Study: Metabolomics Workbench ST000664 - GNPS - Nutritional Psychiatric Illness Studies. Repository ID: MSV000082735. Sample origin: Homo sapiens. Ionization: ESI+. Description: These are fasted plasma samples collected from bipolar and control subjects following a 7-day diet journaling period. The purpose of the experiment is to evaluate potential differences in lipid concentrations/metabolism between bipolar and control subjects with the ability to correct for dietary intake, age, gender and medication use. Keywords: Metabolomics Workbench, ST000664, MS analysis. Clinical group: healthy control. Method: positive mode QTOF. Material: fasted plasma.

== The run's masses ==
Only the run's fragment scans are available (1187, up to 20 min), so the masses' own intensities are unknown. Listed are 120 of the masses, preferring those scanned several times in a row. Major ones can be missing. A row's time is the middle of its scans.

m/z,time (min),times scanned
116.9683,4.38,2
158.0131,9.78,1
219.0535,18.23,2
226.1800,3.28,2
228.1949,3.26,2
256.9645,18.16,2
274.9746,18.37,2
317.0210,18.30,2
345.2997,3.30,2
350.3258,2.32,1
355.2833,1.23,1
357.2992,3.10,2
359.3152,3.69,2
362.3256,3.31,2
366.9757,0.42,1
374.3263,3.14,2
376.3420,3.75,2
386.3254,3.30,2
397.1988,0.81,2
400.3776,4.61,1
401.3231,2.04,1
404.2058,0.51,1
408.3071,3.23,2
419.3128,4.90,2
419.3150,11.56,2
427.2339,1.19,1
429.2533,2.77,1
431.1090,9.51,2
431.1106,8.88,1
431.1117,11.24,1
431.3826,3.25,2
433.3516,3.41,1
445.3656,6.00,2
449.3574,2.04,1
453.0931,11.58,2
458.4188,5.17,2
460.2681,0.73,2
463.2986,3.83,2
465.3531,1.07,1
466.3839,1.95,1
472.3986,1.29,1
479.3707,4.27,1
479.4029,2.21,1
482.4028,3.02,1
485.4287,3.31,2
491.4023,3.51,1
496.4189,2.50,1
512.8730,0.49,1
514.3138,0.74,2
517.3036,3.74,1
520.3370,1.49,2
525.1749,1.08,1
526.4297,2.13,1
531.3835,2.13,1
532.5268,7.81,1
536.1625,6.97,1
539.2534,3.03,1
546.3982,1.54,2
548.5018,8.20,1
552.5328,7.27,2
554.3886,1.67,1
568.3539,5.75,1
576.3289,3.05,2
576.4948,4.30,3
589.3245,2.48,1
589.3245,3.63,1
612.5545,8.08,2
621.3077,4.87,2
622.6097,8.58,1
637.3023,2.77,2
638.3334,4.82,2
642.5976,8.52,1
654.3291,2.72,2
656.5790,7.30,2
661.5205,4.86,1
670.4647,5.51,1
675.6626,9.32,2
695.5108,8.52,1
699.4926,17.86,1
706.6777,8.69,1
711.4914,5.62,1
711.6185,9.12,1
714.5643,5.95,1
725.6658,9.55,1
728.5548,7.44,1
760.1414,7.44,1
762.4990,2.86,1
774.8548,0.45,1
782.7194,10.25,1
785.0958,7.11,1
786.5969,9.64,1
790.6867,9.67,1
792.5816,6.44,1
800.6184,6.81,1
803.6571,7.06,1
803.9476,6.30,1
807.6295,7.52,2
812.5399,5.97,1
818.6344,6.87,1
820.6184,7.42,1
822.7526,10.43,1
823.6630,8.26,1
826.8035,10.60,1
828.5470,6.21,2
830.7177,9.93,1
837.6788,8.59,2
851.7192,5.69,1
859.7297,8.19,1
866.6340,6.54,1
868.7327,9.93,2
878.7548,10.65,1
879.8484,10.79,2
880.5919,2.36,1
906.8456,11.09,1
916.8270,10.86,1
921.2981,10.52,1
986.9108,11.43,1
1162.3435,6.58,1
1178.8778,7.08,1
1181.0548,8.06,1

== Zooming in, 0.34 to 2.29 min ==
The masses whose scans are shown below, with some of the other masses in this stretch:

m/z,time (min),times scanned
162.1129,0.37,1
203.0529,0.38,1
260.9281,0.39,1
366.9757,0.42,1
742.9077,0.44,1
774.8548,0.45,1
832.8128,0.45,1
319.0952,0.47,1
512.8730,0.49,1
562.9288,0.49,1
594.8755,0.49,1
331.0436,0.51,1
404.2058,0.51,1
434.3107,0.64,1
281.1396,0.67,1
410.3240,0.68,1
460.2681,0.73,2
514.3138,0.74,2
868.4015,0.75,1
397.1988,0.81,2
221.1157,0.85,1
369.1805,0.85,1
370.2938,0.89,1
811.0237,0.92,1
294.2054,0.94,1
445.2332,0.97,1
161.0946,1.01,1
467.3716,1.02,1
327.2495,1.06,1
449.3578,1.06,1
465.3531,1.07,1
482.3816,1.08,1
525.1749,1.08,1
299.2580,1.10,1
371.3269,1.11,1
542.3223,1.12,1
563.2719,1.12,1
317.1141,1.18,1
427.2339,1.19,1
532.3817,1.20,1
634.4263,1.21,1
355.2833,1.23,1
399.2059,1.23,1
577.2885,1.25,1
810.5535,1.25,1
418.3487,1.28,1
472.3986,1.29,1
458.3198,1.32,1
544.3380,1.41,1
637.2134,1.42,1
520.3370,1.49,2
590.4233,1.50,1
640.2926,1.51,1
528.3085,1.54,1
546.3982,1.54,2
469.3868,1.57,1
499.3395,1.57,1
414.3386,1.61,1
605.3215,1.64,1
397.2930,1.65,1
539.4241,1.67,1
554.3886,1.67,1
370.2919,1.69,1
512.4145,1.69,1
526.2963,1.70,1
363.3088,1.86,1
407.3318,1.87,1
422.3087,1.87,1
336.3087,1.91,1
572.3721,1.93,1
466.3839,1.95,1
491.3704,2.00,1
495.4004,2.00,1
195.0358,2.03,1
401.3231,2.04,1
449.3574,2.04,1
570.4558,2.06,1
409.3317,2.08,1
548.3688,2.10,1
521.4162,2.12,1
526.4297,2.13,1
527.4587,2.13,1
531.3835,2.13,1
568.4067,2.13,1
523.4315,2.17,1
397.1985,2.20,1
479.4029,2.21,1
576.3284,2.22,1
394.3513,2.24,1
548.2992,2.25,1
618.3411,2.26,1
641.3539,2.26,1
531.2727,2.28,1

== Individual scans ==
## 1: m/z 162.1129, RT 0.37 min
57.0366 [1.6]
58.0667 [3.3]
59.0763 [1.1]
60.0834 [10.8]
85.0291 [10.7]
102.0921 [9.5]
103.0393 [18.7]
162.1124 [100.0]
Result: Putatively Carnitine (C7H15NO3, [M+H]+): C[N+](C)(C)CC(O)CC(=O)[O-] Isomers are not excluded.
Annotated peaks:
  162.1124: precursor
  103.0393: C4H7O3+
  102.0921: C5H12NO+
  85.0291: C4H5O2+ acylcarnitine marker

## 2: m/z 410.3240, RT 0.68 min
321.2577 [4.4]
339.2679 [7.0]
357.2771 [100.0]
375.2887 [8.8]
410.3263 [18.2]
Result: [M+NH4]+ of C24H40O4: ChenoDeoxyCholic acid, CC(CCC(=O)O)C1CCC2C3C(O)CC4CC(O)CCC4(C)C3CCC12C, or an isomer much like it. (p = 0.96).
Annotated peaks:
  410.3263: precursor
  375.2887: C24H39O3+
  357.2771: C24H37O2+
  339.2679: C24H35O+
  321.2577: C24H33+

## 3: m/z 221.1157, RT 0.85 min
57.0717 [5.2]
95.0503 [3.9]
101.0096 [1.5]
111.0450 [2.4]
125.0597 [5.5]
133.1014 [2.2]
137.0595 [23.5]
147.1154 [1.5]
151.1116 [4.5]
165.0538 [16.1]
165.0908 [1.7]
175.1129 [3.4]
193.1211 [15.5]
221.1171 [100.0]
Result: Ion formula C13H17O3+; adduct and structure open. (p = 1.00).
Annotated peaks:
  221.1171: precursor
  175.1129: C12H15O+
  165.0908: C10H13O2+
  165.0538: C9H9O3+
  151.1116: C10H15O+
  137.0595: C8H9O2+
  133.1014: C10H13+
  125.0597: C7H9O2+
  111.0450: C6H7O2+
  95.0503: C6H7O+

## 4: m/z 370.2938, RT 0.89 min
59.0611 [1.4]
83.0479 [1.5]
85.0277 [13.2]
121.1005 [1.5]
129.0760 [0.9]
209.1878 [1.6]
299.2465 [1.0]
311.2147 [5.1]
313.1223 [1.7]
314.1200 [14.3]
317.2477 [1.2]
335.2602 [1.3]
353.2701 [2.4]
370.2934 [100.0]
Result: Ion formula probably C21H40NO4+.

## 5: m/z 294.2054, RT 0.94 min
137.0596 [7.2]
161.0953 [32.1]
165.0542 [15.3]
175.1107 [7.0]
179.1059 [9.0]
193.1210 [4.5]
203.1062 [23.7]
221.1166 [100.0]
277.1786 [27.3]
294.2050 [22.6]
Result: Ion formula C17H28NO3+; adduct and structure open. (p = 1.00).
Annotated peaks:
  294.2050: precursor
  277.1786: C17H25O3+
  221.1166: C13H17O3+
  179.1059: C11H15O2+
  175.1107: C12H15O+
  165.0542: C9H9O3+
  161.0953: C11H13O+
  137.0596: C8H9O2+

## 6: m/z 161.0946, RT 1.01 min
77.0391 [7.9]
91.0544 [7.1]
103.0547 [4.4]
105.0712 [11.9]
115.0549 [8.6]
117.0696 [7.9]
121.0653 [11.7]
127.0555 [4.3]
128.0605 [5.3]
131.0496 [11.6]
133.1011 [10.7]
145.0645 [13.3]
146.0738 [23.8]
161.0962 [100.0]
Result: Ion formula C11H13O+; adduct and structure open. (p = 1.00).
Annotated peaks:
  161.0962: precursor
  145.0645: C10H9O+
  133.1011: C10H13+
  131.0496: C9H7O+
  127.0555: C10H7+
  121.0653: C8H9O+
  117.0696: C9H9+
  115.0549: C9H7+
  105.0712: C8H9+
  103.0547: C8H7+
  91.0544: C7H7+
  77.0391: C6H5+

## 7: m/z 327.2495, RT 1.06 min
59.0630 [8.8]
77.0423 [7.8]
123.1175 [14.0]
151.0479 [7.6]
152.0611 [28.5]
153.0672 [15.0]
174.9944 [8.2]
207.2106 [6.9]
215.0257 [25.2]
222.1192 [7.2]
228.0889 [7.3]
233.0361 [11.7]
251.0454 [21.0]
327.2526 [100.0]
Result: By mass alone: 123.1175 C9H15+. No formula scored well. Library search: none.

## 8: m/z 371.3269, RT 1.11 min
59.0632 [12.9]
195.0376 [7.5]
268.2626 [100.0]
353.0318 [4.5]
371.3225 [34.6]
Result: Ion formula probably C21H43N2O3+. This scan alone may not settle the call. (p = 0.66).
Annotated peaks:
  268.2626: C17H34NO+

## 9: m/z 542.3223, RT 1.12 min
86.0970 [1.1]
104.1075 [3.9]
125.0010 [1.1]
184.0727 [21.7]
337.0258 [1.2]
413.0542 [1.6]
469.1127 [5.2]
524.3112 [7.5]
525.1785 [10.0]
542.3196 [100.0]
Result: lysophosphatidylcholine; LPC 20:5; C28H48NO7P; [M+H]+. Double-bond position and branching are not determined.
Annotated peaks:
  542.3196: precursor
  524.3112: C28H47NO6P+
  184.0727: C5H15NO4P+
  125.0010: C2H6O4P+
  104.1075: C5H14NO+
  86.0970: C5H12N+

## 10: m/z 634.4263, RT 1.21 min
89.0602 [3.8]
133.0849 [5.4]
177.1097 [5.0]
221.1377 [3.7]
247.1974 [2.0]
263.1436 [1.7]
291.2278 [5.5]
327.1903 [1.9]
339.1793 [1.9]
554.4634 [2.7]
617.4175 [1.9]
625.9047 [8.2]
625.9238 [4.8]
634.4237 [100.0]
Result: Neutral losses: HPO3 to 554.4634. By mass alone: 89.0602 C4H9O2+. Possible markers: 89.0602 (polyethylene glycol unit). No formula scored well. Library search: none.

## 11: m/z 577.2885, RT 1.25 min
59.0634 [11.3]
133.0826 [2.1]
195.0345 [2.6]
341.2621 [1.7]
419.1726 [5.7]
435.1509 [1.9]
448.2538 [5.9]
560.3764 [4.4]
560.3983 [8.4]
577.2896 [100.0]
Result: Ion formula probably C29H47NaO8P+. This ion alone may not settle the call.

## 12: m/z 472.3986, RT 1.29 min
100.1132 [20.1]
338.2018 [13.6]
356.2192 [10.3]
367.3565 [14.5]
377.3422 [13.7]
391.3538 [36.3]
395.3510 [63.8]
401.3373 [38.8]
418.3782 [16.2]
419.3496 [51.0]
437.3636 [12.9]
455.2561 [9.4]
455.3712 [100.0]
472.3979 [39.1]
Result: Ion formula C27H54NO5+; adduct and structure open. (p = 0.97).
Annotated peaks:
  472.3979: precursor
  455.3712: C27H51O5+
  437.3636: C27H49O4+
  419.3496: C27H47O3+
  395.3510: C25H47O3+
  377.3422: C25H45O2+
  367.3565: C24H47O2+

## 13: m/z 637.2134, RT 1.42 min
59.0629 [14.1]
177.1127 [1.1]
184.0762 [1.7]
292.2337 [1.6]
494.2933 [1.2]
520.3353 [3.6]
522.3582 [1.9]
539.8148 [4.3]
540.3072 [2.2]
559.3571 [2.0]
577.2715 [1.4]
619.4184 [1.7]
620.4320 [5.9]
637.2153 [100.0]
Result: No formula scored well. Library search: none.

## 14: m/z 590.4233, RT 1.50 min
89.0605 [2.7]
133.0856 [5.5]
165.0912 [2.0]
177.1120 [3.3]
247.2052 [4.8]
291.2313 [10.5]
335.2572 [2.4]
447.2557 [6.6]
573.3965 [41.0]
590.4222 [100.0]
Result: Likely formula C31H56O9 ([M+NH4]+, ion C31H60NO9+). (p = 0.95). Likely class: Phenol ethers.
Annotated peaks:
  590.4222: precursor
  573.3965: C31H57O9+
  291.2313: C19H31O2+
  247.2052: C17H27O+
  165.0912: C10H13O2+
Possible structures for C31H56O9 [M+NH4]+ (probability):
  CCCCCCCCCc1ccc(OCCOCCOCCOCCOCCOCCOCCOCCO)cc1 0.43
  CCCCCCC(C)(C)c1ccc(OCCOCCOCCOCCOCCOCCOCCOCCO)cc1 0.11
  CCCCC(CCCC)c1ccc(OCCOCCOCCOCCOCCOCCOCCOCCO)cc1 0.04
  CCC(C)CCC(CC)c1ccc(OCCOCCOCCOCCOCCOCCOCCOCCO)cc1 0.04
  not listed 0.38

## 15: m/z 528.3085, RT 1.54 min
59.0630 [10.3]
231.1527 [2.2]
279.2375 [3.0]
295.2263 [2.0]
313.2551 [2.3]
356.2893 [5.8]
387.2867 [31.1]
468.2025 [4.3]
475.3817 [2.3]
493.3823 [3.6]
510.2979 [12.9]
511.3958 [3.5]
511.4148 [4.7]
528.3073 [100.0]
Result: Level 3: LPE 22:5 | C27H46NO7P | [M+H]+.
Annotated peaks:
  528.3073: precursor
  510.2979: C27H45NO6P+
  313.2551: C22H33O+
  295.2263: C18H31O3+

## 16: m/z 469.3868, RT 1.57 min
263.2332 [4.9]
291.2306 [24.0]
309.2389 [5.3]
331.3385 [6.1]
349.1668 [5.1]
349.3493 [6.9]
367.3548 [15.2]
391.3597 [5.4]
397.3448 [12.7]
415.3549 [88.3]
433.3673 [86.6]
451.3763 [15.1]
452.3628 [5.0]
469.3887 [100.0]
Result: Likely formula C28H52O5 ([M+H]+, ion C28H53O5+). (p = 0.86).
Annotated peaks:
  469.3887: precursor
  451.3763: C28H51O4+
  433.3673: C28H49O3+
  415.3549: C28H47O2+
  397.3448: C28H45O+
  391.3597: C26H47O2+
  367.3548: C24H47O2+
  349.3493: C24H45O+
  331.3385: C24H43+

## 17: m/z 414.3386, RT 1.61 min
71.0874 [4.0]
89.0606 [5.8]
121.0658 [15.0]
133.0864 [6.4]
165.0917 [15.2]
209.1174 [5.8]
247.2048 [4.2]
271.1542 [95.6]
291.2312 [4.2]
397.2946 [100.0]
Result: By mass alone: 121.0658 C8H9O+, 89.0606 C4H9O2+. No formula scored well. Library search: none.

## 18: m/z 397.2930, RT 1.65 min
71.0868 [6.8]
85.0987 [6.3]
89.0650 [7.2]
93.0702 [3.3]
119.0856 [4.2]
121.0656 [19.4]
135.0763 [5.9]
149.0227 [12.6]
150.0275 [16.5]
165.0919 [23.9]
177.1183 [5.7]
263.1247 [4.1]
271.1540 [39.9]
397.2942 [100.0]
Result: Likely formula C23H40O5 ([M+H]+, ion C23H41O5+). (p = 0.96).
Annotated peaks:
  397.2942: precursor
  271.1540: C14H23O5+
  165.0919: C10H13O2+
  149.0227: C8H5O3+
  121.0656: C8H9O+
  119.0856: C9H11+
  93.0702: C7H9+
  71.0868: C5H11+

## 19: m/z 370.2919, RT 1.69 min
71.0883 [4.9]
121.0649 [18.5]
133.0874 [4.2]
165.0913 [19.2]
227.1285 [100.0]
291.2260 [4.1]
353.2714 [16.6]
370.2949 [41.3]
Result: Likely formula C21H36O4 ([M+NH4]+, ion C21H40NO4+). (p = 0.99).
Annotated peaks:
  370.2949: precursor
  353.2714: C21H37O4+
  227.1285: C12H19O4+
  165.0913: C10H13O2+
  121.0649: C8H9O+
Possible structures for C21H36O4 [M+NH4]+ (probability):
  CCCCCCC(C)(C)c1ccc(OCCOCCOCCO)cc1 0.43
  2-[2-[2-(4-nonylphenoxy)ethoxy]ethoxy]ethanol, CCCCCCCCCc1ccc(OCCOCCOCCO)cc1 0.03
  not listed 0.54

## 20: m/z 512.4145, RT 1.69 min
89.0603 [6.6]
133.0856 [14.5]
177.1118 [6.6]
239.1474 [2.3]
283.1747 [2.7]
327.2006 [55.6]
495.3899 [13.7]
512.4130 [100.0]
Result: Likely formula C26H54O8 ([M+NH4]+, ion C26H58NO8+). (p = 0.97).
Annotated peaks:
  512.4130: precursor
  495.3899: C26H55O8+
  327.2006: C14H31O8+
  283.1747: C12H27O7+
  177.1118: C8H17O4+
  133.0856: C6H13O3+
  89.0603: C4H9O2+
Possible structures for C26H54O8 [M+NH4]+ (probability):
  Dodecylheptaglycol, CCCCCCCCCCCCOCCOCCOCCOCCOCCOCCOCCO 0.18
  CCCCCCCCCCC(C)OCCOCCOCCOCCOCCOCCOCCO (in silico) 0.07
  CCCCCCCC(CCCC)OCCOCCOCCOCCOCCOCCOCCO 0.06
  not listed 0.69

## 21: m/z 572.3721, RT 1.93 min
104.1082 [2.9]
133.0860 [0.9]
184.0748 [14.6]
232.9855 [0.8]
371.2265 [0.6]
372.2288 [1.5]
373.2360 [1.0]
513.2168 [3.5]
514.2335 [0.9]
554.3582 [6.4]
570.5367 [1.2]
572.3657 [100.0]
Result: Level 3: LPC 22:4 | C30H54NO7P | [M+H]+. The chain is known only by its carbons and double bonds.
Annotated peaks:
  572.3657: precursor
  554.3582: C30H53NO6P+
  373.2360: C16H38O7P+
  372.2288: C19H35NO4P+
  232.9855: C7H6O7P+
  104.1082: C5H14NO+

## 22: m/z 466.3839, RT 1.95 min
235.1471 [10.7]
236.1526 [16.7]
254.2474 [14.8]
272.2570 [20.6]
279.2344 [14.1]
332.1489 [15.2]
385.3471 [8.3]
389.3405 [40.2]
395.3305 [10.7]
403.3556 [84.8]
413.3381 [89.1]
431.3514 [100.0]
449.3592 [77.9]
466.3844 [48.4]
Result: Ion formula C28H52NO4+; adduct and structure open. (p = 1.00).
Annotated peaks:
  431.3514: C28H47O3+
  403.3556: C27H47O2+
  395.3305: C28H43O+
  389.3405: C26H45O2+
  385.3471: C27H45O+
  279.2344: C18H31O2+
  272.2570: C16H34NO2+
  254.2474: C16H32NO+
  235.1471: C18H19+

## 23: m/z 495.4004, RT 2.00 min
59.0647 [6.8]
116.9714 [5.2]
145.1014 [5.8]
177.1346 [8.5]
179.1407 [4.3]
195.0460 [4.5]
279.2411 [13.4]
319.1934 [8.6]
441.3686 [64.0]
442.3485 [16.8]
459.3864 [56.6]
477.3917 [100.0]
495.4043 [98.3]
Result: Neutral losses: H2O to 477.3917. By mass alone: 145.1014 C11H13+. No formula scored well. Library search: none.

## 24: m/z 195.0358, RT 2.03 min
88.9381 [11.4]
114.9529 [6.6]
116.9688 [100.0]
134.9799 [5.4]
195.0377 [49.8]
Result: Likely inorganic or metal-containing ion. (p = 0.80)

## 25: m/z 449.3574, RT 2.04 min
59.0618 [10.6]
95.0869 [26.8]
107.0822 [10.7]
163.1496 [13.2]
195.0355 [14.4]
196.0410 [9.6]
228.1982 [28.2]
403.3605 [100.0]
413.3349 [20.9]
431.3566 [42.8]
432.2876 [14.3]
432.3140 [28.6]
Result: Ion formula probably C28H49O4+. This scan alone may not settle the call.

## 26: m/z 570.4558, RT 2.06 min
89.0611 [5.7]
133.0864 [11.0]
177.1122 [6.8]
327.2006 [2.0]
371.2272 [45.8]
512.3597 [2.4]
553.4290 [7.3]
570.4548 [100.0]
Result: Likely formula C29H60O9 ([M+NH4]+, ion C29H64NO9+). (p = 0.96).
Annotated peaks:
  570.4548: precursor
  553.4290: C29H61O9+
  371.2272: C16H35O9+
  327.2006: C14H31O8+
  177.1122: C8H17O4+
  133.0864: C6H13O3+
  89.0611: C4H9O2+
Possible structures for C29H60O9 [M+NH4]+ (probability):
  CCCCCCCCCCCC(C)OCCOCCOCCOCCOCCOCCOCCOCCO 0.23
  CCCCCCCCCCCCCOCCOCCOCCOCCOCCOCCOCCOCCO 0.06
  CCCCCCC(CCCCCC)OCCOCCOCCOCCOCCOCCOCCOCCO (in silico) 0.03
  not listed 0.68

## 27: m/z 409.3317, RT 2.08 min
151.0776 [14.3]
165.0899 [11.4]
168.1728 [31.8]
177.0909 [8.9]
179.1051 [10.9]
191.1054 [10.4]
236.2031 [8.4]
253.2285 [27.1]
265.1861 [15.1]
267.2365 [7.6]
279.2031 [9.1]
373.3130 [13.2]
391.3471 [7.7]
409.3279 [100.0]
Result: Neutral losses: 2 H2O to 373.3130. No formula scored well. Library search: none.

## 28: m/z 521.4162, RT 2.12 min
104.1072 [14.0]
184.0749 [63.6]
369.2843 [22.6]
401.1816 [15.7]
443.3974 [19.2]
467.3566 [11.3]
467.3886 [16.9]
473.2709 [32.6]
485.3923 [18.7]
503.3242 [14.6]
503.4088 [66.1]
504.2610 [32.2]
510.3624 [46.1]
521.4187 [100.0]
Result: Neutral losses: H2O to 503.4088, 3 H2O to 467.3886. By mass alone: 104.1072 C5H14NO+. Possible markers: 104.1072 (choline). No formula scored well. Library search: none.

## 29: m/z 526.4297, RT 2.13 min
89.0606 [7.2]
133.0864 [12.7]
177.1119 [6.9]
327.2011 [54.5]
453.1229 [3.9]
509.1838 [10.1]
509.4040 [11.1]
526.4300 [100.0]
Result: Likely formula C27H56O8 ([M+NH4]+, ion C27H60NO8+). (p = 0.92). Likely class: Organooxygen compounds.
Annotated peaks:
  526.4300: precursor
  509.4040: C27H57O8+
  327.2011: C14H31O8+

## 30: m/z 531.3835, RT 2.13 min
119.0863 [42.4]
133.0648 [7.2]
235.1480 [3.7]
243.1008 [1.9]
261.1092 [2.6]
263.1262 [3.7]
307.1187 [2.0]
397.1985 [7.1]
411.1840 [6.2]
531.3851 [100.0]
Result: Elutes with scan 29, and together they fit one molecule, C27H56O8, as [M+NH4]+ there and [M+Na]+ here. That would make the ion C27H56NaO8+.
Annotated peaks:
  531.3851: precursor
  133.0648: C9H9O+
  119.0863: C9H11+

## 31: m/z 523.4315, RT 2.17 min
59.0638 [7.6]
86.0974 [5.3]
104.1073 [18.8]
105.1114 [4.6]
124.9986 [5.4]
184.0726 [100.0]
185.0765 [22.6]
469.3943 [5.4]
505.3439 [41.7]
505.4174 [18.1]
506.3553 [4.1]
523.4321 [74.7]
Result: By mass alone: 104.1073 C5H14NO+, 86.0974 C5H12N+. Possible markers: 104.1073 (choline). No formula scored well. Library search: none.

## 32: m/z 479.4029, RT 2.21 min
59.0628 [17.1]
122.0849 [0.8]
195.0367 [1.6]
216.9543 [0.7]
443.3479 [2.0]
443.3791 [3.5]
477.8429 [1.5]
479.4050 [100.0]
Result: Ion formula C25H55N2O6+; adduct and structure open. This ion alone may not settle the call.

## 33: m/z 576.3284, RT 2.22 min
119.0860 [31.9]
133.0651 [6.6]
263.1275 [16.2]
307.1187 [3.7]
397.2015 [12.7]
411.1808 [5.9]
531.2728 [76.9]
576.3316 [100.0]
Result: Neutral losses: C2H7N to 531.2728. By mass alone: 119.0860 C9H11+. Ranked ion formulas (unconfirmed): C28H51NO9P+ 0.34; C35H46NO6+ 0.15. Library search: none.

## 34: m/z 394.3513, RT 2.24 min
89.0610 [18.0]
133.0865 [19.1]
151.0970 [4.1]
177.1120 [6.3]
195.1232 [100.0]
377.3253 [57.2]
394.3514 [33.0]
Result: Likely formula C21H44O5 ([M+NH4]+, ion C21H48NO5+). (p = 0.95).
Annotated peaks:
  394.3514: precursor
  377.3253: C21H45O5+
  195.1232: C8H19O5+
  151.0970: C6H15O4+
Possible structures for C21H44O5 [M+NH4]+ (probability):
  2-[2-[2-(2-tridecoxyethoxy)ethoxy]ethoxy]ethanol, CCCCCCCCCCCCCOCCOCCOCCOCCO 0.26
  2-[2-[2-[2-(11-methyldodecoxy)ethoxy]ethoxy]ethoxy]ethanol, CC(C)CCCCCCCCCCOCCOCCOCCOCCO 0.03
  not listed 0.71

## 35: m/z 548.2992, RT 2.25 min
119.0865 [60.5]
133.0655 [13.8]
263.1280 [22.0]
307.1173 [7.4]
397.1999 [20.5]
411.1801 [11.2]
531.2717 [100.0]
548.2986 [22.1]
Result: Likely formula C33H38O6 ([M+NH4]+, ion C33H42NO6+). (p = 0.90).
Annotated peaks:
  548.2986: precursor
  531.2717: C33H39O6+
  411.1801: C24H27O6+
  397.1999: C24H29O5+
  307.1173: C16H19O6+
  263.1280: C15H19O4+
  133.0655: C9H9O+
  119.0865: C9H11+

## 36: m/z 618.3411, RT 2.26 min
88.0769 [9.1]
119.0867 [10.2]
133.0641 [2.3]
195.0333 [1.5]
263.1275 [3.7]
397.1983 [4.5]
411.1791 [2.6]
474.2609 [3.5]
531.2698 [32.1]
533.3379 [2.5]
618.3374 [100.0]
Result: By mass alone: 119.0867 C9H11+, 88.0769 C4H10NO+. No formula scored well. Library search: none.

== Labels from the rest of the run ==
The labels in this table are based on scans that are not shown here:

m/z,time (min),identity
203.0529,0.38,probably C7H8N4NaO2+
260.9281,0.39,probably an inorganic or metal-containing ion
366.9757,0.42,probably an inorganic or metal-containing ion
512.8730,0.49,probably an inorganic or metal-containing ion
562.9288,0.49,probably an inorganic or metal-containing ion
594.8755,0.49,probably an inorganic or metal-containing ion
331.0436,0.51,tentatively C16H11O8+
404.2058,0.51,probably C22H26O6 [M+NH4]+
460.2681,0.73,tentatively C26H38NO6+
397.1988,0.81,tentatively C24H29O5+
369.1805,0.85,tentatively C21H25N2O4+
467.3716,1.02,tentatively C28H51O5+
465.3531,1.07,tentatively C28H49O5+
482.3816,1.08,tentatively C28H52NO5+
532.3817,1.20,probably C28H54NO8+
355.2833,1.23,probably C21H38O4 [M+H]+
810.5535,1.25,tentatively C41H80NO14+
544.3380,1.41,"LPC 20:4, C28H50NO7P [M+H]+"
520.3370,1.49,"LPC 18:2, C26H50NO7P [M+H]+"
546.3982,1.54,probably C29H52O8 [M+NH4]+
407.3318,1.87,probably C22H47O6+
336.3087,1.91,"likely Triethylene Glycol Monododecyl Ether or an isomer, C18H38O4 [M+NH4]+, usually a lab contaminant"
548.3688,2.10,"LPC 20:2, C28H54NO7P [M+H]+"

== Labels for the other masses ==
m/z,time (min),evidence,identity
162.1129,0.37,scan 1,"putatively Carnitine, C7H15NO3 [M+H]+"
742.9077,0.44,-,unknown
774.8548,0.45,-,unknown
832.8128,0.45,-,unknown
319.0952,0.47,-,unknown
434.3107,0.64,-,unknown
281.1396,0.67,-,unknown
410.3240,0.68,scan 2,"ChenoDeoxyCholic acid or an isomer, C24H40O4 [M+NH4]+"
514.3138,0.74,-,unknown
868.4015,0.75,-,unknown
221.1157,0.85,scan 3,C13H17O3+
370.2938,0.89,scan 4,tentatively C21H40NO4+
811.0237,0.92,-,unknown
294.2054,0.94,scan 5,C17H28NO3+
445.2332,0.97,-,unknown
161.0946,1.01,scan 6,C11H13O+
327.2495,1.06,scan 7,unknown
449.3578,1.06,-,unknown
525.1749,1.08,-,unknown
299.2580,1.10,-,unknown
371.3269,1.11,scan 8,tentatively C21H43N2O3+
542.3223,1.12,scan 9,"LPC 20:5, C28H48NO7P [M+H]+"
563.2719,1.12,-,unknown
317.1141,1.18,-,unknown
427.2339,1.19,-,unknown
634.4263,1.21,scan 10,unknown
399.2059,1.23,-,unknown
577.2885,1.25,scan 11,tentatively C29H47NaO8P+
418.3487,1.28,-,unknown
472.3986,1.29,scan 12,C27H54NO5+
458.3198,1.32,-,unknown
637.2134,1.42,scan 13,unknown
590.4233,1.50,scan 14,probably C31H56O9 [M+NH4]+
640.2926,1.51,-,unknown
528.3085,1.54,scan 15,"LPE 22:5, C27H46NO7P [M+H]+"
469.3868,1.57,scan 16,probably C28H52O5 [M+H]+
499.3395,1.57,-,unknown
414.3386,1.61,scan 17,unknown
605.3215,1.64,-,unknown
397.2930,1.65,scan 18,probably C23H40O5 [M+H]+
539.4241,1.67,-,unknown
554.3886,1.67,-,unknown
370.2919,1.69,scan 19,probably C21H36O4 [M+NH4]+
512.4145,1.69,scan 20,"probably C26H54O8 [M+NH4]+, in a PEG-type series, so probably a contaminant"
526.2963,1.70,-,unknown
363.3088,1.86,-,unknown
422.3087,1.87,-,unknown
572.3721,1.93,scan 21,"LPC 22:4, C30H54NO7P [M+H]+"
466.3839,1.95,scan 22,C28H52NO4+
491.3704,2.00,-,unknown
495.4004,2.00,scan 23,unknown
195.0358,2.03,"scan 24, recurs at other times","probably an inorganic or metal-containing ion (perhaps background, or a peak's tail)"
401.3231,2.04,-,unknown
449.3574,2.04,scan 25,tentatively C28H49O4+
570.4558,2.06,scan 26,probably C29H60O9 [M+NH4]+
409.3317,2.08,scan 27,unknown
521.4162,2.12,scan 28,unknown
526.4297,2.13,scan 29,probably C27H56O8 [M+NH4]+
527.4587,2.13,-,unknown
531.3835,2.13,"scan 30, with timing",probably [M+Na]+ of the molecule that gives 526.4297 (C27H56O8)
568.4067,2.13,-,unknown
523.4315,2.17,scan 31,unknown
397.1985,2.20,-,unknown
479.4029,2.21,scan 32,probably C25H55N2O6+
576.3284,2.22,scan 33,unknown
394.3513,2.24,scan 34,probably C21H44O5 [M+NH4]+
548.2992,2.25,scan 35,probably C33H38O6 [M+NH4]+
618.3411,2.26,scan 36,unknown
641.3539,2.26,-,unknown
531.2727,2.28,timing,probably [M+H]+ of the molecule that gives 548.2992 (C33H38O6)

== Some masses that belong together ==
- At 2.13 min, 2 masses probably come from one molecule, C27H56O8: 526.4297 [M+NH4]+ and 531.3835 [M+Na]+.
- At 2.25 min, 2 masses probably come from one molecule, C33H38O6: 548.2992 [M+NH4]+ and 531.2727 [M+H]+.